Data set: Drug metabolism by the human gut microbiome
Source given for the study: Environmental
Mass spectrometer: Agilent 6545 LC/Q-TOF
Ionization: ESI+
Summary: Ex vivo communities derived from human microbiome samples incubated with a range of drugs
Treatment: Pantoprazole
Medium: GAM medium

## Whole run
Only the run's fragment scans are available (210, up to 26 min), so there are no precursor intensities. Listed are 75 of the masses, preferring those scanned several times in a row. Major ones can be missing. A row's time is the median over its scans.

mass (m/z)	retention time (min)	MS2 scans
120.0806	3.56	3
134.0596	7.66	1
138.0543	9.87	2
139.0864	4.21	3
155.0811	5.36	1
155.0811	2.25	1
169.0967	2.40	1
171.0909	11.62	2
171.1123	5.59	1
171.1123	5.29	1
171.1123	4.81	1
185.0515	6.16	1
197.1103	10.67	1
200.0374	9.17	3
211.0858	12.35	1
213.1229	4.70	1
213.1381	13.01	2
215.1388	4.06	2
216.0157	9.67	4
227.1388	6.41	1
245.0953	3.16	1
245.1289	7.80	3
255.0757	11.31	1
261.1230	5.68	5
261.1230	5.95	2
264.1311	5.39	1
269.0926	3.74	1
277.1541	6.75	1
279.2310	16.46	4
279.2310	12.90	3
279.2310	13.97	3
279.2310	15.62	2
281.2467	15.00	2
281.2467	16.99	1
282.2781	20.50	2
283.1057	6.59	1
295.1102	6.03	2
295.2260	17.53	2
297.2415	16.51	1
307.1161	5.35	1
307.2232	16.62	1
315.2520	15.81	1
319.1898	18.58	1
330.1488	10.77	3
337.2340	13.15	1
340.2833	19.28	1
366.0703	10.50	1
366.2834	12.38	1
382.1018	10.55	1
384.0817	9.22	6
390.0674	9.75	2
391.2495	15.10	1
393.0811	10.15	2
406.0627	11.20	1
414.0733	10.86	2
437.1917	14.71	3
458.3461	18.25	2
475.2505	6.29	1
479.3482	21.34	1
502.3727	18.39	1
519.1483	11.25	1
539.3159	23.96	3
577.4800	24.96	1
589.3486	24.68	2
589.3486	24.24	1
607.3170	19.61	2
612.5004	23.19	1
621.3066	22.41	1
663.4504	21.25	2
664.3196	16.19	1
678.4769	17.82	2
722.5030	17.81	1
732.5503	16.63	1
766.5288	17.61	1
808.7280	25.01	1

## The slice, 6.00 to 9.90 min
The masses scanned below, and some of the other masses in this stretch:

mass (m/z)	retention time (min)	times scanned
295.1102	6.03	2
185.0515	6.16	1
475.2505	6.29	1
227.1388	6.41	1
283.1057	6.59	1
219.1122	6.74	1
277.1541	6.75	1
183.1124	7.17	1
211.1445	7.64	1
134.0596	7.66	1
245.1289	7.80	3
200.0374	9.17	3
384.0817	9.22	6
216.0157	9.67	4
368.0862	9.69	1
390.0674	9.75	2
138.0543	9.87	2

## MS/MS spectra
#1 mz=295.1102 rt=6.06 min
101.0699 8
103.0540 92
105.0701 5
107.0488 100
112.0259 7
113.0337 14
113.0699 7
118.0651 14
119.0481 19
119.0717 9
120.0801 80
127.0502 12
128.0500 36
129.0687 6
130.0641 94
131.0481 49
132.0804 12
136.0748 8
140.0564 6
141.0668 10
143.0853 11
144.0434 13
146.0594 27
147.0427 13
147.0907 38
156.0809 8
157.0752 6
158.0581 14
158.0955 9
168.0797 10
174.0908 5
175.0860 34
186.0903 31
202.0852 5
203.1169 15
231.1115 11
Ion C14H19N2O3S+, likely [M+H]+ of C14H18N2O3S; structure open. Likely class: Carboxylic acids and derivatives.
Peak assignments:
- 231.1115 C13H15N2O2+ loss of CH4OS
- 203.1169 C12H15N2O+ loss of C2H4O2S
- 202.0852 C12H12NO2+ loss of C2H7NOS
- 186.0903 C12H12NO+
- 175.0860 C10H11N2O+
- 174.0908 C11H12NO+
- 168.0797 C12H10N+
- 158.0955 C11H12N+
- 158.0581 C10H8NO+
- 157.0752 C10H9N2+
- 156.0809 C11H10N+
- 147.0907 C9H11N2+
- 147.0427 C9H7O2+
- 146.0594 C9H8NO+
- 144.0434 C9H6NO+
- 143.0853 C11H11+
- 136.0748 C8H10NO+
- 132.0804 C9H10N+
- 131.0481 C9H7O+
- 130.0641 C9H8N+
- 129.0687 C10H9+
- 128.0500 C9H6N+
- 127.0502 C5H7N2O2+
- 120.0801 C8H10N+
- 119.0481 C8H7O+
- 118.0651 C8H8N+
- 113.0699 C5H9N2O+
- 113.0337 C4H5N2O2+
- 107.0488 C7H7O+
- 105.0701 C8H9+
- 103.0540 C8H7+
- 101.0699 C4H9N2O+

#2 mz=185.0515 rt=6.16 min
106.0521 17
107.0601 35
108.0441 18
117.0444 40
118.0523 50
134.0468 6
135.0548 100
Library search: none. Ranked ion formulas (unconfirmed): C8H7F2N2O+, score 0.38.

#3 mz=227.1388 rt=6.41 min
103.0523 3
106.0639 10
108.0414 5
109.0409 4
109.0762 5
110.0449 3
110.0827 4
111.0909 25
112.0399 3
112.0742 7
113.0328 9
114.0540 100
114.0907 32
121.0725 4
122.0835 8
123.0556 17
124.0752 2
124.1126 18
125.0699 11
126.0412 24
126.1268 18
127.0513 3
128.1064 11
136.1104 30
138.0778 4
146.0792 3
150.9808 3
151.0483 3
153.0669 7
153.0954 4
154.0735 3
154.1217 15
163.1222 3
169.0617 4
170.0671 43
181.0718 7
[M+H]+ of C11H18N2O3; a weak lead is cyclo(L-Leu-L-4-Hyp), CC(C)CC1NC(=O)C2CC(O)CN2C1=O or something close to it.
Candidates for C11H18N2O3 [M+H]+, with the chance of each:
- cyclo(L-Leu-L-4-Hyp), CC(C)CC1NC(=O)C2CC(O)CN2C1=O: 0.09
- CC(C)CC1NC(=O)C2C(O)CCN2C1=O: 0.05
- not listed: 0.86
Peak assignments:
- 154.1217 C9H16NO+ loss of C2H3NO2
- 136.1104 C9H14N+ loss of C2H5NO3
- 128.1064 C7H14NO+ loss of C4H5NO2
- 126.1268 C8H16N+
- 125.0699 C6H9N2O+
- 124.1126 C8H14N+
- 123.0556 C6H7N2O+
- 114.0907 C6H12NO+
- 114.0540 C5H8NO2+
- 113.0328 C4H5N2O2+
- 112.0742 C6H10NO+
- 111.0909 C6H11N2+
- 109.0762 C6H9N2+
- 106.0639 C7H8N+

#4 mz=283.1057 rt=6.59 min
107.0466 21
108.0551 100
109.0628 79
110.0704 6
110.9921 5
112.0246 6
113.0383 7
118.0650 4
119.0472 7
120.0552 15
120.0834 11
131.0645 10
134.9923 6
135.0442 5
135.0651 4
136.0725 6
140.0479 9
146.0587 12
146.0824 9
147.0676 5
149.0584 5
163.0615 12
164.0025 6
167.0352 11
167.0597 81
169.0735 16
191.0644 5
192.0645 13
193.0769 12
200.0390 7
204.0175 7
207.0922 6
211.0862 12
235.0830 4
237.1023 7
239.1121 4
Ion formula probably C14H16N2NaO3+. This ion alone may not settle the call.
Peak assignments:
- 235.0830 C13H12N2NaO+ loss of CH4O2
- 211.0862 C13H11N2O+
- 207.0922 C14H11N2+
- 193.0769 C13H9N2+
- 192.0645 C10H10NO3+ loss of C4H6NNa
- 169.0735 C9H10N2Na+
- 167.0597 C11H7N2+
- 149.0584 C9H9O2+
- 146.0587 C9H8NO+
- 136.0725 C6H11NNaO+
- 135.0442 C8H7O2+
- 119.0472 C6H8NaO+
- 118.0650 C8H8N+
- 113.0383 C9H5+
- 109.0628 C5H10NaO+
- 107.0466 C5H8NaO+

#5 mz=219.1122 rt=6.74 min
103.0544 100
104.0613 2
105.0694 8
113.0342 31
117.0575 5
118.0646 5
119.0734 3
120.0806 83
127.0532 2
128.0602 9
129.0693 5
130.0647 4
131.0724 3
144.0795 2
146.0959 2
Ion C12H15N2O2+, likely [M+H]+ of C12H14N2O2; structure open. Likely class: Carboxylic acids and derivatives.
Candidates for C12H14N2O2 [M+H]+, with the chance of each:
- Cyclo(L-Phe-Ala), CC1NC(=O)C(Cc2ccccc2)NC1=O: 0.15
- not listed: 0.85
Peak assignments:
- 130.0647 C9H8N+ loss of C3H7NO2
- 129.0693 C10H9+ loss of C2H6N2O2
- 120.0806 C8H10N+ loss of C4H5NO2
- 118.0646 C8H8N+
- 113.0342 C4H5N2O2+
- 105.0694 C8H9+
- 103.0544 C8H7+

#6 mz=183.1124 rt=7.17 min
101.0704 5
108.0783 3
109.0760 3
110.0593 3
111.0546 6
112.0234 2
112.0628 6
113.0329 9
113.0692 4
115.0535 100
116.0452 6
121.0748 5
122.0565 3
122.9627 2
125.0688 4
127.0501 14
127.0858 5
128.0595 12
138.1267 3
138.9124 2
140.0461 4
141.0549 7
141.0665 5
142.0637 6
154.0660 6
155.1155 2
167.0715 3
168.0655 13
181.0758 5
Ion C9H15N2O2+, likely [M+H]+ of C9H14N2O2; structure open.

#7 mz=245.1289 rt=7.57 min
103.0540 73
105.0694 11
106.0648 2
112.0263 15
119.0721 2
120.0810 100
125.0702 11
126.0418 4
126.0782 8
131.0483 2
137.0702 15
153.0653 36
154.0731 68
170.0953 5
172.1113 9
Ion formula C14H17N2O2+; adduct and structure open. Likely class: Carboxylic acids and derivatives.
Peak assignments:
- 172.1113 C12H14N+ loss of C2H3NO2
- 170.0953 C12H12N+ loss of C2H5NO2
- 153.0653 C7H9N2O2+ loss of C7H8
- 137.0702 C7H9N2O+
- 125.0702 C6H9N2O+
- 120.0810 C8H10N+
- 105.0694 C8H9+
- 103.0540 C8H7+

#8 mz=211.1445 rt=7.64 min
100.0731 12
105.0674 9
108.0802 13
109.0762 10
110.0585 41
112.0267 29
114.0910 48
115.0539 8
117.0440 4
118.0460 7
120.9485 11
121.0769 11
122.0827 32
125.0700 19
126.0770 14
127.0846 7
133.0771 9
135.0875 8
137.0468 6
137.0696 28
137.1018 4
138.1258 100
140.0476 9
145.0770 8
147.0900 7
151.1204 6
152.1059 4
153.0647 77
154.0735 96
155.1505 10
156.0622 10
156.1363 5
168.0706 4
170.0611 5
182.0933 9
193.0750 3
[M+H]+ of C11H18N2O2; a weak lead is Cyclo(proline-leucine), CC(C)CC1NC(=O)C2CCCN2C1=O or something close to it. Likely class: Carboxylic acids and derivatives.
Peak assignments:
- 156.1363 C9H18NO+ loss of C2HNO
- 153.0647 C7H9N2O2+ loss of C4H10
- 152.1059 C9H14NO+ loss of C2H5NO
- 147.0900 C9H11N2+
- 138.1258 C9H16N+ loss of C2H3NO2
- 137.0696 C7H9N2O+ loss of C4H10O
- 125.0700 C6H9N2O+ loss of C5H10O
- 121.0769 C7H9N2+ loss of C4H10O2
- 115.0539 C9H7+
- 114.0910 C6H12NO+ loss of C5H7NO
- 110.0585 C6H8NO+
- 109.0762 C6H9N2+
- 108.0802 C7H10N+

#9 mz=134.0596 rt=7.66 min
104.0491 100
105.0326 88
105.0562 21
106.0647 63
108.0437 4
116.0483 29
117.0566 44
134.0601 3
Ion formula C8H8NO+; adduct and structure open.
Peak assignments:
- 134.0601 precursor
- 116.0483 C8H6N+ loss of H2O
- 106.0647 C7H8N+ loss of CO
- 105.0326 C7H5O+ loss of CH3N
- 104.0491 C7H6N+ loss of CH2O

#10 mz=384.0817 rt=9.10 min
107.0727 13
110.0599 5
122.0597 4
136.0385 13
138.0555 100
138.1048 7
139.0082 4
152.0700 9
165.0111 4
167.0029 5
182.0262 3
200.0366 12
Level 2: Pantoprazole | C16H15F2N3O4S | [M+H]+ | COc1ccnc(C[S+]([O-])c2nc3ccc(OC(F)F)cc3[nH]2)c1OC. Compound class: Benzimidazoles.

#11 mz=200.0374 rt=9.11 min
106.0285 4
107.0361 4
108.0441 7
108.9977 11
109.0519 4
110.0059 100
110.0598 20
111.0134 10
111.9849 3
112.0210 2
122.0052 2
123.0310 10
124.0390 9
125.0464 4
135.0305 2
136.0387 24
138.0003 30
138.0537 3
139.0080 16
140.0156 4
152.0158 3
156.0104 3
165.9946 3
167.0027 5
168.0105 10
Ion C8H10NO3S+, likely [M+H]+ of C8H9NO3S; structure open.
Peak assignments:
- 168.0105 C7H6NO2S+ loss of CH4O
- 140.0156 C6H6NOS+ loss of C2H4O2
- 138.0003 C6H4NOS+ loss of C2H6O2
- 136.0387 C7H6NO2+ loss of CH4OS
- 124.0390 C6H6NO2+ loss of C2H4OS
- 110.0598 C6H8NO+ loss of C2H2O2S
- 110.0059 C5H4NS+ loss of C3H6O3
- 108.0441 C6H6NO+ loss of C2H4O2S

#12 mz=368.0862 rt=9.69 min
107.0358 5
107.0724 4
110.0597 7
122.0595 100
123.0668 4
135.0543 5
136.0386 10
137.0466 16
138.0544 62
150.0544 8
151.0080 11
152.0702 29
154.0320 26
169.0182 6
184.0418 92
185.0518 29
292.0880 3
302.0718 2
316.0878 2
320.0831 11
[M+H]+ of C16H15F2N3O3S: Pantoprazole sulfide, COc1ccnc(CSc2nc3ccc(OC(F)F)cc3[nH]2)c1OC, or an isomer much like it. Likely class: Benzimidazoles.
Candidates for C16H15F2N3O3S [M+H]+, with the chance of each:
- Pantoprazole sulfide, COc1ccnc(CSc2nc3ccc(OC(F)F)cc3[nH]2)c1OC: 0.44
- not listed: 0.56
Peak assignments:
- 320.0831 C15H12F2N3O3+ loss of CH4S
- 135.0543 C7H7N2O+

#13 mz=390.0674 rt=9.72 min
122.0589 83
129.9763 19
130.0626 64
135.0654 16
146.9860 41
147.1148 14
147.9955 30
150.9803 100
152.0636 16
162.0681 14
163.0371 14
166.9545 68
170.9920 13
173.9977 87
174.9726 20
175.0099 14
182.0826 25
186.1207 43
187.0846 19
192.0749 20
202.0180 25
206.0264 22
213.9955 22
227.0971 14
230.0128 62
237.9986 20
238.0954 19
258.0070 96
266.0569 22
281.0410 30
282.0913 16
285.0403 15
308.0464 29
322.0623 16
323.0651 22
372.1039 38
Likely Pantoprazole sulfide, COc1ccnc(CSc2nc3ccc(OC(F)F)cc3[nH]2)c1OC (C16H15F2N3O3S, [M+Na]+). Likely class: Benzimidazoles. This ion alone may not settle the call.
Peak assignments:
- 230.0128 C9H3F2N3NaO+
- 202.0180 C8H3F2N3Na+
- 170.9920 C4H5F2O3S+
- 122.0589 C7H8NO+

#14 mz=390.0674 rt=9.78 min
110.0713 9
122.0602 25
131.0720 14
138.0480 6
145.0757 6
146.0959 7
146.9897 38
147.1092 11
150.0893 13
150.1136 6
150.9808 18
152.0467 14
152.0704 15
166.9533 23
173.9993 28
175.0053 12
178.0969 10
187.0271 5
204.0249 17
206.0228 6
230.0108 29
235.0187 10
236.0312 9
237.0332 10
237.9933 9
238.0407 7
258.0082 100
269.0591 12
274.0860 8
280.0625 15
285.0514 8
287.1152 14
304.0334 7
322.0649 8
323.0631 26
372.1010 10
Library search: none. Ranked ion formulas (unconfirmed): C11H18N3NaO9P+, score 0.12. By mass alone: 146.0959 C10H12N+.

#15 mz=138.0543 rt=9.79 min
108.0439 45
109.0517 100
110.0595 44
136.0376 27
Ion formula C7H8NO2+; adduct and structure open.
Peak assignments:
- 110.0595 C6H8NO+ loss of CO
- 108.0439 C6H6NO+ loss of CH2O

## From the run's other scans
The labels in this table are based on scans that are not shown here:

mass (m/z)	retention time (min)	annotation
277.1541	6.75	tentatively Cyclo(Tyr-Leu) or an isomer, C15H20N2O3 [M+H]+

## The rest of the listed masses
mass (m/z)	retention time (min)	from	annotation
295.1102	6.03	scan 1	probably C14H18N2O3S [M+H]+
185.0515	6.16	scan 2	unlabelled
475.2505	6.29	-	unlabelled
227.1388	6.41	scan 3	tentatively cyclo(L-Leu-L-4-Hyp) or an isomer, C11H18N2O3 [M+H]+
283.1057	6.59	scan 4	tentatively C14H16N2NaO3+
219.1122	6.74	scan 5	probably C12H14N2O2 [M+H]+
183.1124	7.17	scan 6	probably C9H14N2O2 [M+H]+
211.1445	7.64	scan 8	tentatively Cyclo(proline-leucine) or an isomer, C11H18N2O2 [M+H]+
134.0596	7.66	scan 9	C8H8NO+
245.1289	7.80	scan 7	C14H17N2O2+
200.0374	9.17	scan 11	probably C8H9NO3S [M+H]+
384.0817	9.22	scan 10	putatively Pantoprazole, C16H15F2N3O4S [M+H]+
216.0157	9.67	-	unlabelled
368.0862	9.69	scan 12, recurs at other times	Pantoprazole sulfide or an isomer, C16H15F2N3O3S [M+H]+ (perhaps background, or a peak's tail)
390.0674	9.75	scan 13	likely Pantoprazole sulfide, C16H15F2N3O3S [M+Na]+
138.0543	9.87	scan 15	C7H8NO2+